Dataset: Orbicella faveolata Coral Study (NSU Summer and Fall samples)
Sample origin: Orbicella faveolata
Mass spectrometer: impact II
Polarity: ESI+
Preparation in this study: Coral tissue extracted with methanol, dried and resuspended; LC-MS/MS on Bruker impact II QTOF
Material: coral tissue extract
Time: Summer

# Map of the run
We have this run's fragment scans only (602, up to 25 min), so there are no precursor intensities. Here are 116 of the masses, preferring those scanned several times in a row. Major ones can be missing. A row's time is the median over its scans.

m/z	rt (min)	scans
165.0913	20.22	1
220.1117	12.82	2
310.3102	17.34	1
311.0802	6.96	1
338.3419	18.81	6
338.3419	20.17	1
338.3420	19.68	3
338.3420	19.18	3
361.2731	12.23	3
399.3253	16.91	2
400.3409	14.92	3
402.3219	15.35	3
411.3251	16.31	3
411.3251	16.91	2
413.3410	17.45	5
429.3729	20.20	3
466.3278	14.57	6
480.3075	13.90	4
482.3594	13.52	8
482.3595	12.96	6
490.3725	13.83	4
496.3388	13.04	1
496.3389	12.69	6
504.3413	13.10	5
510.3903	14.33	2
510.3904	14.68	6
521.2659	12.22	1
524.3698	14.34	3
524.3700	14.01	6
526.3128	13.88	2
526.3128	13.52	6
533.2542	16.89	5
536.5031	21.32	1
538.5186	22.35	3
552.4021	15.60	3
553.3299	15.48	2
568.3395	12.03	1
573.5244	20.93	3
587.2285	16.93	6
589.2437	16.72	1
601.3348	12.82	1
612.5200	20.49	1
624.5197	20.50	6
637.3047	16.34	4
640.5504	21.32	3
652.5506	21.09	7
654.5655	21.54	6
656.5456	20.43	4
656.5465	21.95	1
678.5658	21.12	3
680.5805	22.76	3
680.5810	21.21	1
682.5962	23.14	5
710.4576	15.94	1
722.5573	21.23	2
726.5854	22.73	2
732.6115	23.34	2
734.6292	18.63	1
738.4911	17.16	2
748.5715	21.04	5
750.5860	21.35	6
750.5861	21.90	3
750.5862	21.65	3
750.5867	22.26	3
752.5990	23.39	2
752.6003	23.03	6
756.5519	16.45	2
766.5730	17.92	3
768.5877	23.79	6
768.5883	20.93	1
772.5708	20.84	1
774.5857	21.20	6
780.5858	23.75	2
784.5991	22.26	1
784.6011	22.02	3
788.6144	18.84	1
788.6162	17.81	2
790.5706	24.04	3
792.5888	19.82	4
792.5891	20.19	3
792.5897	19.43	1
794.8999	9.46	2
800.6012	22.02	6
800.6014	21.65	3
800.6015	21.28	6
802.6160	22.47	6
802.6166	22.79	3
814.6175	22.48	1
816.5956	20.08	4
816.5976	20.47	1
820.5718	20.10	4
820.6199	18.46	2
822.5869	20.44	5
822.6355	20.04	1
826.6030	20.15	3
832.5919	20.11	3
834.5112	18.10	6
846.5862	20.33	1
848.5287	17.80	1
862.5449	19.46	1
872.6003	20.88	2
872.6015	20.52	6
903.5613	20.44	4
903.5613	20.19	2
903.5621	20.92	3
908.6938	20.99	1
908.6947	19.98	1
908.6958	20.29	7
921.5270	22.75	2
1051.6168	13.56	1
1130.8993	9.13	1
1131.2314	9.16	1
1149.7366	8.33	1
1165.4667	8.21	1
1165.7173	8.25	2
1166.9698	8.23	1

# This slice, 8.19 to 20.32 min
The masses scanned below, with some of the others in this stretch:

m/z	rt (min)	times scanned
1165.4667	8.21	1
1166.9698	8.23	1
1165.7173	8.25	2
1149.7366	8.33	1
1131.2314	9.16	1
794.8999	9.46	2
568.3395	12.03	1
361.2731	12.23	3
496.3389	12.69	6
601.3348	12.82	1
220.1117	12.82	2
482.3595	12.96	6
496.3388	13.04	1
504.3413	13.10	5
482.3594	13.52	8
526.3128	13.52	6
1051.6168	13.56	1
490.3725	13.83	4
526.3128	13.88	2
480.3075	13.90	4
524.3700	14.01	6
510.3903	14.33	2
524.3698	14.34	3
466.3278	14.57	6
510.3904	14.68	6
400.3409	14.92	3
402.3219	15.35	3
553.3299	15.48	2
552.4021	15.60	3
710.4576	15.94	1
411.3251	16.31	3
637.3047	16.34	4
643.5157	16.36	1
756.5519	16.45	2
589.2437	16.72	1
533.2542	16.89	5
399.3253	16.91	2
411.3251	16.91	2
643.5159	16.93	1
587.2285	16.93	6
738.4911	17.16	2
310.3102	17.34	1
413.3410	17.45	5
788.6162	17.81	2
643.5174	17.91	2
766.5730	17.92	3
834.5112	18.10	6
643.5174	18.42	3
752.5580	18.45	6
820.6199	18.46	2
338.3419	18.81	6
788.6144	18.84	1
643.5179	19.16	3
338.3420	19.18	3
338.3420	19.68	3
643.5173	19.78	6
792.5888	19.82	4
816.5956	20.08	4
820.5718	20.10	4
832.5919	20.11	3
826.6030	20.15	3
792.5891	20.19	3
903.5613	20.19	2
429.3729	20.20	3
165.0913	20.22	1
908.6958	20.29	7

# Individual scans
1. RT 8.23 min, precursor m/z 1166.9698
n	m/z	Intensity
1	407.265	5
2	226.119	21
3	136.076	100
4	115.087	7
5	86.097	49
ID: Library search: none. No formula scored well. Fragments with one fitting formula: 136.076 C8H10NO+, 115.087 C5H11N2O+, 86.097 C5H12N+.

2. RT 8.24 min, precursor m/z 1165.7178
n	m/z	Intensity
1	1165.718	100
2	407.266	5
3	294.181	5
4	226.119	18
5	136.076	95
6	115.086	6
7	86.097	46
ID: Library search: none. No formula scored well. Fragments with one fitting formula: 136.076 C8H10NO+, 115.086 C5H11N2O+, 86.097 C5H12N+.

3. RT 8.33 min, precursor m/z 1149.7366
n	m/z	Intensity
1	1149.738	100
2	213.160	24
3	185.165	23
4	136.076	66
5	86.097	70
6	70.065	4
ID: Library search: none. No formula scored well. Fragments with one fitting formula: 136.076 C8H10NO+, 86.097 C5H12N+, 70.065 C4H8N+.

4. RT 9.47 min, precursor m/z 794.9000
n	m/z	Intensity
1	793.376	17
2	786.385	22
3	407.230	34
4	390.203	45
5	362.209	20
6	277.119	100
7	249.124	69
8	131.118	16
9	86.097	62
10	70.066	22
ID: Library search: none. No formula scored well. Fragments with one fitting formula: 131.118 C6H15N2O+, 86.097 C5H12N+, 70.066 C4H8N+.

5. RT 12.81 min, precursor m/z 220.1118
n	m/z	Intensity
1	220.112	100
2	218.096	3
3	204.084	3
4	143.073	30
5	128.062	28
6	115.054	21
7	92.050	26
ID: [M+H]+ of C16H13N, probably N-phenyl-2H-naphthalen-1-imine, C1=Cc2ccccc2C(=Nc2ccccc2)C1. Confidence 0.72. Class: Naphthalenes.
Annotated peaks: 220.112 = precursor; 143.073 = C10H9N+•; 128.062 = C10H8+•; 115.054 = C9H7+; 92.050 = C6H6N+
Structure candidates for C16H13N [M+H]+, most likely first: N-phenyl-2H-naphthalen-1-imine, C1=Cc2ccccc2C(=Nc2ccccc2)C1 (72%); N-phenyl-1H-naphthalen-2-imine, C1=Cc2ccccc2CC1=Nc1ccccc1 (6%); something else (22%)

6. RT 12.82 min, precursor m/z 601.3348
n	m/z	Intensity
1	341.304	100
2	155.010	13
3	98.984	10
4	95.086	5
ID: Tentative composition C27H54O12P+.

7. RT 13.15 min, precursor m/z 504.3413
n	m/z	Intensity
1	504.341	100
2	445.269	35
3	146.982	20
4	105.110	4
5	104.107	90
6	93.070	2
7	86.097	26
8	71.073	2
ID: Tentatively the lipid LPC O-16:0 (C24H52NO6P, [M+Na]+). Confidence 0.58.
Annotated peaks: 504.341 = precursor; 445.269 = C21H43NaO6P+; 146.982 = C2H5NaO4P+; 104.107 = C5H14NO+; 86.097 = C5H12N+

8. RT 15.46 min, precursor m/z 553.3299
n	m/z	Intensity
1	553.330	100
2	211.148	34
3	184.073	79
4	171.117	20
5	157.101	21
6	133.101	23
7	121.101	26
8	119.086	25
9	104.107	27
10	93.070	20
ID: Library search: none. No formula scored well. Fragments with one fitting formula: 171.117 C13H15+, 157.101 C12H13+, 133.101 C10H13+, 121.101 C9H13+, 119.086 C9H11+, 104.107 C5H14NO+, 93.070 C7H9+.

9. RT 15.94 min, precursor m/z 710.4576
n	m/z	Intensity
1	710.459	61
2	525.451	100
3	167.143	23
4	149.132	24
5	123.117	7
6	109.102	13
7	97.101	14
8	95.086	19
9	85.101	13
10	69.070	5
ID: Tentative composition C35H69NO11P+. Confidence 0.65.
Annotated peaks: 710.459 = precursor; 525.451 = C32H61O5+; 167.143 = C11H19O+; 149.132 = C11H17+; 123.117 = C9H15+; 109.102 = C8H13+; 97.101 = C7H13+; 95.086 = C7H11+; 85.101 = C6H13+; 69.070 = C5H9+

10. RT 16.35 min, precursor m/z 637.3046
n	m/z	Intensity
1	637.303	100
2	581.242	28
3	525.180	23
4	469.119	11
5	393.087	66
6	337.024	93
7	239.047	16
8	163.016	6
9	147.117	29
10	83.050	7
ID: [M+H]+ of C33H50O8P2; best candidate, uncertain: CC(C)(C)c1ccc(OP2(=O)OCC3(CO2)COP(=O)(Oc2ccc(C(C)(C)C)cc2C(C)(C)C)OC3)c(C(C)(C)C)c1. Confidence 0.63.
Annotated peaks: 637.303 = precursor; 581.242 = C29H43O8P2+; 525.180 = C25H35O8P2+; 469.119 = C21H27O8P2+; 393.087 = C15H23O8P2+; 337.024 = C11H15O8P2+; 239.047 = C11H12O4P+; 163.016 = C5H8O4P+; 147.117 = C11H15+; 83.050 = C5H7O+
Structure candidates for C33H50O8P2 [M+H]+, most likely first: CC(C)(C)c1ccc(OP2(=O)OCC3(CO2)COP(=O)(Oc2ccc(C(C)(C)C)cc2C(C)(C)C)OC3)c(C(C)(C)C)c1 (63%); something else (37%)

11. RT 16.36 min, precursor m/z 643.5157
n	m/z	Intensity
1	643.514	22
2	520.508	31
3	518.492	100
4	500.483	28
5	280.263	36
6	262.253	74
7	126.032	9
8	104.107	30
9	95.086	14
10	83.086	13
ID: [M+H]+ of C36H71N2O5P; a weak lead is CCCCCCCCCC=CCCC=CC(O)C(COP(=O)(O)CCN)NC(=O)CCCCCCCCCCCCCCC or something close to it. Confidence 0.60.
Annotated peaks: 643.514 = precursor; 520.508 = C34H66NO2+; 518.492 = C34H64NO2+; 500.483 = C34H62NO+; 280.263 = C18H34NO+; 262.253 = C18H32N+; 126.032 = C2H9NO3P+; 104.107 = C5H14NO+; 95.086 = C7H11+; 83.086 = C6H11+

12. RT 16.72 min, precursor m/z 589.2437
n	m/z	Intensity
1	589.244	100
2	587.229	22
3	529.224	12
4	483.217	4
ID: Tentative composition C35H33N4O5+.

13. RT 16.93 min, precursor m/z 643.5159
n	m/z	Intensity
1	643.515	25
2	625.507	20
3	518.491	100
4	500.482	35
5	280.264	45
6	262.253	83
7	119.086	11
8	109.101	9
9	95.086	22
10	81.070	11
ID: Likely formula C36H71N2O5P ([M+H]+, ion C36H72N2O5P+). Confidence 0.73.
Annotated peaks: 643.515 = precursor; 625.507 = C36H70N2O4P+; 500.482 = C34H62NO+; 280.264 = C18H34NO+; 262.253 = C18H32N+; 119.086 = C9H11+; 109.101 = C8H13+; 95.086 = C7H11+; 81.070 = C6H9+
Structure candidates for C36H71N2O5P [M+H]+, most likely first: CCCCCCCCCC=CCCC=CC(O)C(COP(=O)(O)CCN)NC(=O)CCCCCCCCCCCCCCC (57%); something else (43%)

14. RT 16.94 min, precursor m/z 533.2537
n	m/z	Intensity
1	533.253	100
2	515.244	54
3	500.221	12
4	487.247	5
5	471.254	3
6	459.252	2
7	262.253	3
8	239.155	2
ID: Likely formula C33H32N4O3 ([M+H]+, ion C33H33N4O3+). Confidence 0.79. Class: Tetrapyrroles and derivatives.
Annotated peaks: 533.253 = precursor; 515.244 = C33H31N4O2+; 500.221 = C32H28N4O2+•; 471.254 = C32H31N4+

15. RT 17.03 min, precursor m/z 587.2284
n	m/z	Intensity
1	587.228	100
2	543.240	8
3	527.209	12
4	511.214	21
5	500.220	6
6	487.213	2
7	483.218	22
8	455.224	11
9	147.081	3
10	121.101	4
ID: Tentative composition C35H31N4O5+. This scan alone may not settle the call. Confidence 0.68.
Annotated peaks: 587.228 = precursor; 543.240 = C34H31N4O3+; 527.209 = C33H27N4O3+; 511.214 = C33H27N4O2+; 487.213 = C31H27N4O2+; 147.081 = C10H11O+; 121.101 = C9H13+
Structure candidates for C35H30N4O5 [M+H]+, most likely first: C=CC1=C(C)c2cc3[nH]c(c(C=CC(=O)O)c3C)c3c4nc(cc5[nH]c(cc1n2)c(C)c5C=C)C(C)=C4C(=O)C3C(=O)OC (27%); something else (73%)

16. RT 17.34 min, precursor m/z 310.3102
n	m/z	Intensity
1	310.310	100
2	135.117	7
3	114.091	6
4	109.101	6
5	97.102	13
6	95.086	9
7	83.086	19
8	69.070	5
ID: Likely formula C20H39NO ([M+H]+, ion C20H40NO+). Confidence 0.82.
Annotated peaks: 310.310 = precursor; 135.117 = C10H15+; 114.091 = C6H12NO+; 109.101 = C8H13+; 97.102 = C7H13+; 95.086 = C7H11+; 83.086 = C6H11+; 69.070 = C5H9+

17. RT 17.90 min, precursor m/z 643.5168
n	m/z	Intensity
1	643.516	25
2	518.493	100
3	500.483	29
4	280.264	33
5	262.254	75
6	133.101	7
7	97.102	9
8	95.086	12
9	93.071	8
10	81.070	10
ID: Likely formula C36H71N2O5P ([M+H]+, ion C36H72N2O5P+). Confidence 0.73.
Annotated peaks: 643.516 = precursor; 518.493 = C34H64NO2+; 500.483 = C34H62NO+; 280.264 = C18H34NO+; 262.254 = C18H32N+; 133.101 = C10H13+; 97.102 = C7H13+; 95.086 = C7H11+; 93.071 = C7H9+; 81.070 = C6H9+
Structure candidates for C36H71N2O5P [M+H]+, most likely first: CCCCCCCCCC=CCCC=CC(O)C(COP(=O)(O)CCN)NC(=O)CCCCCCCCCCCCCCC (57%); something else (43%)

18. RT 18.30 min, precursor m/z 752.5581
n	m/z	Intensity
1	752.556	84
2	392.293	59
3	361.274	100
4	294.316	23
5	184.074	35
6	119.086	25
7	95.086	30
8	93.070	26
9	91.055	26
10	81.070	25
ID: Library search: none. Tentative formulas, best first: C43H79NO7P+ 0.75. Top candidate: [M+H]+ of C43H78NO7P. Under C43H79NO7P+: fragments: 392.293 C20H43NO4P+, 361.274 C23H37O3+, 294.316 C20H40N+, 119.086 C9H11+, 95.086 C7H11+, 93.070 C7H9+, 91.055 C7H7+, 81.070 C6H9+.

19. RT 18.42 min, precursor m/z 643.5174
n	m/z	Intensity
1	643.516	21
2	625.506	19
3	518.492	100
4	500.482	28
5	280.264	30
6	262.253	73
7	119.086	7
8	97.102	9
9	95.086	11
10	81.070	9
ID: Likely formula C36H71N2O5P ([M+H]+, ion C36H72N2O5P+). Confidence 0.73.
Annotated peaks: 643.516 = precursor; 625.506 = C36H70N2O4P+; 500.482 = C34H62NO+; 280.264 = C18H34NO+; 262.253 = C18H32N+; 119.086 = C9H11+; 97.102 = C7H13+; 95.086 = C7H11+; 81.070 = C6H9+
Structure candidates for C36H71N2O5P [M+H]+, most likely first: CCCCCCCCCC=CCCC=CC(O)C(COP(=O)(O)CCN)NC(=O)CCCCCCCCCCCCCCC (57%); something else (43%)

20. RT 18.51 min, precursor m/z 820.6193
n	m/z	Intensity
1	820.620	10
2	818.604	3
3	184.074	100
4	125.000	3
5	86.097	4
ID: Likely formula C48H86NO7P ([M+H]+, ion C48H87NO7P+). Confidence 0.88.

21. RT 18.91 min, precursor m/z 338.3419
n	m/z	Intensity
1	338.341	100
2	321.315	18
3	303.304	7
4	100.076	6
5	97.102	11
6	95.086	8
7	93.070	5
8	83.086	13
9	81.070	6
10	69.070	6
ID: Likely formula C22H43NO ([M+H]+, ion C22H44NO+). Confidence 0.96.
Annotated peaks: 338.341 = precursor; 321.315 = C22H41O+; 100.076 = C5H10NO+; 97.102 = C7H13+; 95.086 = C7H11+; 93.070 = C7H9+; 83.086 = C6H11+; 81.070 = C6H9+; 69.070 = C5H9+

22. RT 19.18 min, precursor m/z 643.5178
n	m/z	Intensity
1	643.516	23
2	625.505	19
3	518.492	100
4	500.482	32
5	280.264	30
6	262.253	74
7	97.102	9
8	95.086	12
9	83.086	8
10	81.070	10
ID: Likely formula C36H71N2O5P ([M+H]+, ion C36H72N2O5P+). Confidence 0.73.
Annotated peaks: 643.516 = precursor; 518.492 = C34H64NO2+; 500.482 = C34H62NO+; 280.264 = C18H34NO+; 262.253 = C18H32N+; 97.102 = C7H13+; 95.086 = C7H11+; 83.086 = C6H11+; 81.070 = C6H9+
Structure candidates for C36H71N2O5P [M+H]+, most likely first: CCCCCCCCCC=CCCC=CC(O)C(COP(=O)(O)CCN)NC(=O)CCCCCCCCCCCCCCC (57%); something else (43%)

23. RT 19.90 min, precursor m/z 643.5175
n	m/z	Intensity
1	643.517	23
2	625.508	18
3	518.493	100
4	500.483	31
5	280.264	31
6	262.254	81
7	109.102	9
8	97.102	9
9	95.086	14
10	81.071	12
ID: Likely formula C36H71N2O5P ([M+H]+, ion C36H72N2O5P+). Confidence 0.73.
Annotated peaks: 643.517 = precursor; 625.508 = C36H70N2O4P+; 518.493 = C34H64NO2+; 500.483 = C34H62NO+; 280.264 = C18H34NO+; 262.254 = C18H32N+; 109.102 = C8H13+; 97.102 = C7H13+; 95.086 = C7H11+; 81.071 = C6H9+
Structure candidates for C36H71N2O5P [M+H]+, most likely first: CCCCCCCCCC=CCCC=CC(O)C(COP(=O)(O)CCN)NC(=O)CCCCCCCCCCCCCCC (57%); something else (43%)

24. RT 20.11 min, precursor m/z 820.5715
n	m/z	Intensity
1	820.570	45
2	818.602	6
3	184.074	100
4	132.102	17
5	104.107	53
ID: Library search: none. No formula scored well. Fragments with one fitting formula: 132.102 C6H14NO2+, 104.107 C5H14NO+.

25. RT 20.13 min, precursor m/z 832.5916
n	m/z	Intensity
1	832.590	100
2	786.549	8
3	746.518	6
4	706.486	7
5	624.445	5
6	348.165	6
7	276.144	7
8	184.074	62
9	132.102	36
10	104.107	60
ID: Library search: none. No formula scored well. Fragments with one fitting formula: 132.102 C6H14NO2+, 104.107 C5H14NO+.

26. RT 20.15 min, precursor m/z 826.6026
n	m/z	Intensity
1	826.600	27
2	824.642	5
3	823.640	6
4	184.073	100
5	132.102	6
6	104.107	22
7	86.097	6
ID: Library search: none. No formula scored well. Fragments with one fitting formula: 132.102 C6H14NO2+, 104.107 C5H14NO+, 86.097 C5H12N+.

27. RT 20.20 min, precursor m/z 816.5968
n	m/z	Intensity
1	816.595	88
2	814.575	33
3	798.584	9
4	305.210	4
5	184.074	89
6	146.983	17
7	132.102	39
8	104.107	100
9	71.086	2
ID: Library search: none. No formula scored well. Fragments with one fitting formula: 132.102 C6H14NO2+, 104.107 C5H14NO+.

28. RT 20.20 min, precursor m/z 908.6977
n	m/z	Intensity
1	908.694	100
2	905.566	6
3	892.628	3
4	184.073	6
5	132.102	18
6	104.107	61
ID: Tentative composition C56H94NO8+. Confidence 0.69.
Annotated peaks: 908.694 = precursor; 132.102 = C6H14NO2+; 104.107 = C5H14NO+

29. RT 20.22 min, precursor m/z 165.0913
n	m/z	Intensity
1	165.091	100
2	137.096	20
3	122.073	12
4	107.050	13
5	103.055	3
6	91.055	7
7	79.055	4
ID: Likely formula C10H12O2 ([M+H]+, ion C10H13O2+). Confidence 0.86.
Annotated peaks: 165.091 = precursor; 137.096 = C9H13O+; 122.073 = C8H10O+•; 107.050 = C7H7O+; 103.055 = C8H7+; 91.055 = C7H7+; 79.055 = C6H7+

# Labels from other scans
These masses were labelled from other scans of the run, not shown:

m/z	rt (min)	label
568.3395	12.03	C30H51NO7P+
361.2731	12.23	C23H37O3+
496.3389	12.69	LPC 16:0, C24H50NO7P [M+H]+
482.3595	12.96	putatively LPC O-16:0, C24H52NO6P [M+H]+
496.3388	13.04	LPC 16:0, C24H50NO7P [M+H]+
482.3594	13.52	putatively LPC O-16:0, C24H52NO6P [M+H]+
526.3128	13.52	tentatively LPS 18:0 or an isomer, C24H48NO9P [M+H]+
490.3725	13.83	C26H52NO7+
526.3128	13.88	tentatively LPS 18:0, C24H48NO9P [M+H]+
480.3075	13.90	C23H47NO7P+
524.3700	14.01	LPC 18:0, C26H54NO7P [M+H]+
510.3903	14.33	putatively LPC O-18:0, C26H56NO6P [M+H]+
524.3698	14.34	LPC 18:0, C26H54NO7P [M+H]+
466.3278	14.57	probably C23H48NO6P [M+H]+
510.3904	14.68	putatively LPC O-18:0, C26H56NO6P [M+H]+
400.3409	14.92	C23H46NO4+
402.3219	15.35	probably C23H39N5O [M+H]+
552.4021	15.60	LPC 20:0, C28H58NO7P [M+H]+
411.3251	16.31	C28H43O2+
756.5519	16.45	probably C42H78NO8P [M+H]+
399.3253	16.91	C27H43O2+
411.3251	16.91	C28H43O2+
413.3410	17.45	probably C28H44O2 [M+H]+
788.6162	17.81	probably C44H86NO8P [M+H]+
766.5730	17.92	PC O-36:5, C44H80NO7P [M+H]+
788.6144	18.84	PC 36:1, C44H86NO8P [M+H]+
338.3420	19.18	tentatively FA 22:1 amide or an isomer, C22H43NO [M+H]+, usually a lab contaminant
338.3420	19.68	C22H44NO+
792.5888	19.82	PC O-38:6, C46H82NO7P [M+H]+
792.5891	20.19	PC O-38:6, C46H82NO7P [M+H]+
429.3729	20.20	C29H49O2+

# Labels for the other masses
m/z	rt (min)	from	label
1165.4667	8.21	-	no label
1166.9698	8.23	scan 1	no label
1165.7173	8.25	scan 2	no label
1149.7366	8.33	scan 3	no label
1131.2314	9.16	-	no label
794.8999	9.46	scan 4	no label
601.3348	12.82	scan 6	tentatively C27H54O12P+
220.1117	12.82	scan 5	likely N-phenyl-2H-naphthalen-1-imine, C16H13N [M+H]+
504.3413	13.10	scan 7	tentatively LPC O-16:0, C24H52NO6P [M+Na]+
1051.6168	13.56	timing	probably [2M+H]+ of the molecule that gives 526.3128 (tentatively LPS 18:0 or an isomer)
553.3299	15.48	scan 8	no label
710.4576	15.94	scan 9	tentatively C35H69NO11P+
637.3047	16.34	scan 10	tentatively CC(C)(C)c1ccc(OP2(=O)OCC3(CO2)COP(=O)(Oc2ccc(C(C)(C)C)cc2C(C)(C)C)OC3)c(C(C)(C)C)c1, C33H50O8P2 [M+H]+, usually a lab contaminant
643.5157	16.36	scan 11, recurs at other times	tentatively CCCCCCCCCC=CCCC=CC(O)C(COP(=O)(O)CCN)NC(=O)CCCCCCCCCCCCCCC or an isomer, C36H71N2O5P [M+H]+ (perhaps background, or a peak's tail)
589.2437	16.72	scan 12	tentatively C35H33N4O5+
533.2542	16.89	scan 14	probably C33H32N4O3 [M+H]+
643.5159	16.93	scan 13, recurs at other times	probably C36H71N2O5P [M+H]+ (perhaps background, or a peak's tail)
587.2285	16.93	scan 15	tentatively C35H31N4O5+
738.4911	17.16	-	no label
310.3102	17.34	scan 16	probably C20H39NO [M+H]+
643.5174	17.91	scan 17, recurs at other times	probably C36H71N2O5P [M+H]+ (perhaps background, or a peak's tail)
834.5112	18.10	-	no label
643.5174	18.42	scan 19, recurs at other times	probably C36H71N2O5P [M+H]+ (perhaps background, or a peak's tail)
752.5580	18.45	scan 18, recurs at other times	no label (perhaps background, or a peak's tail)
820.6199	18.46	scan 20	probably C48H86NO7P [M+H]+
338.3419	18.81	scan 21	probably C22H43NO [M+H]+
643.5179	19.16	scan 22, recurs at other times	probably C36H71N2O5P [M+H]+ (perhaps background, or a peak's tail)
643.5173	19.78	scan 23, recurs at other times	probably C36H71N2O5P [M+H]+ (perhaps background, or a peak's tail)
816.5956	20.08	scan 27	no label
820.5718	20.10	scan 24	no label
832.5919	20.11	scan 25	no label
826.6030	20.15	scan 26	no label
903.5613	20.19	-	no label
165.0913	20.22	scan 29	probably C10H12O2 [M+H]+
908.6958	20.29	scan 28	tentatively C56H94NO8+

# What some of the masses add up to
- At 13.52 min, 2 masses probably come from one molecule, tentatively LPS 18:0 or an isomer (C24H48NO9P): 526.3128 [M+H]+ and 1051.6168 [2M+H]+.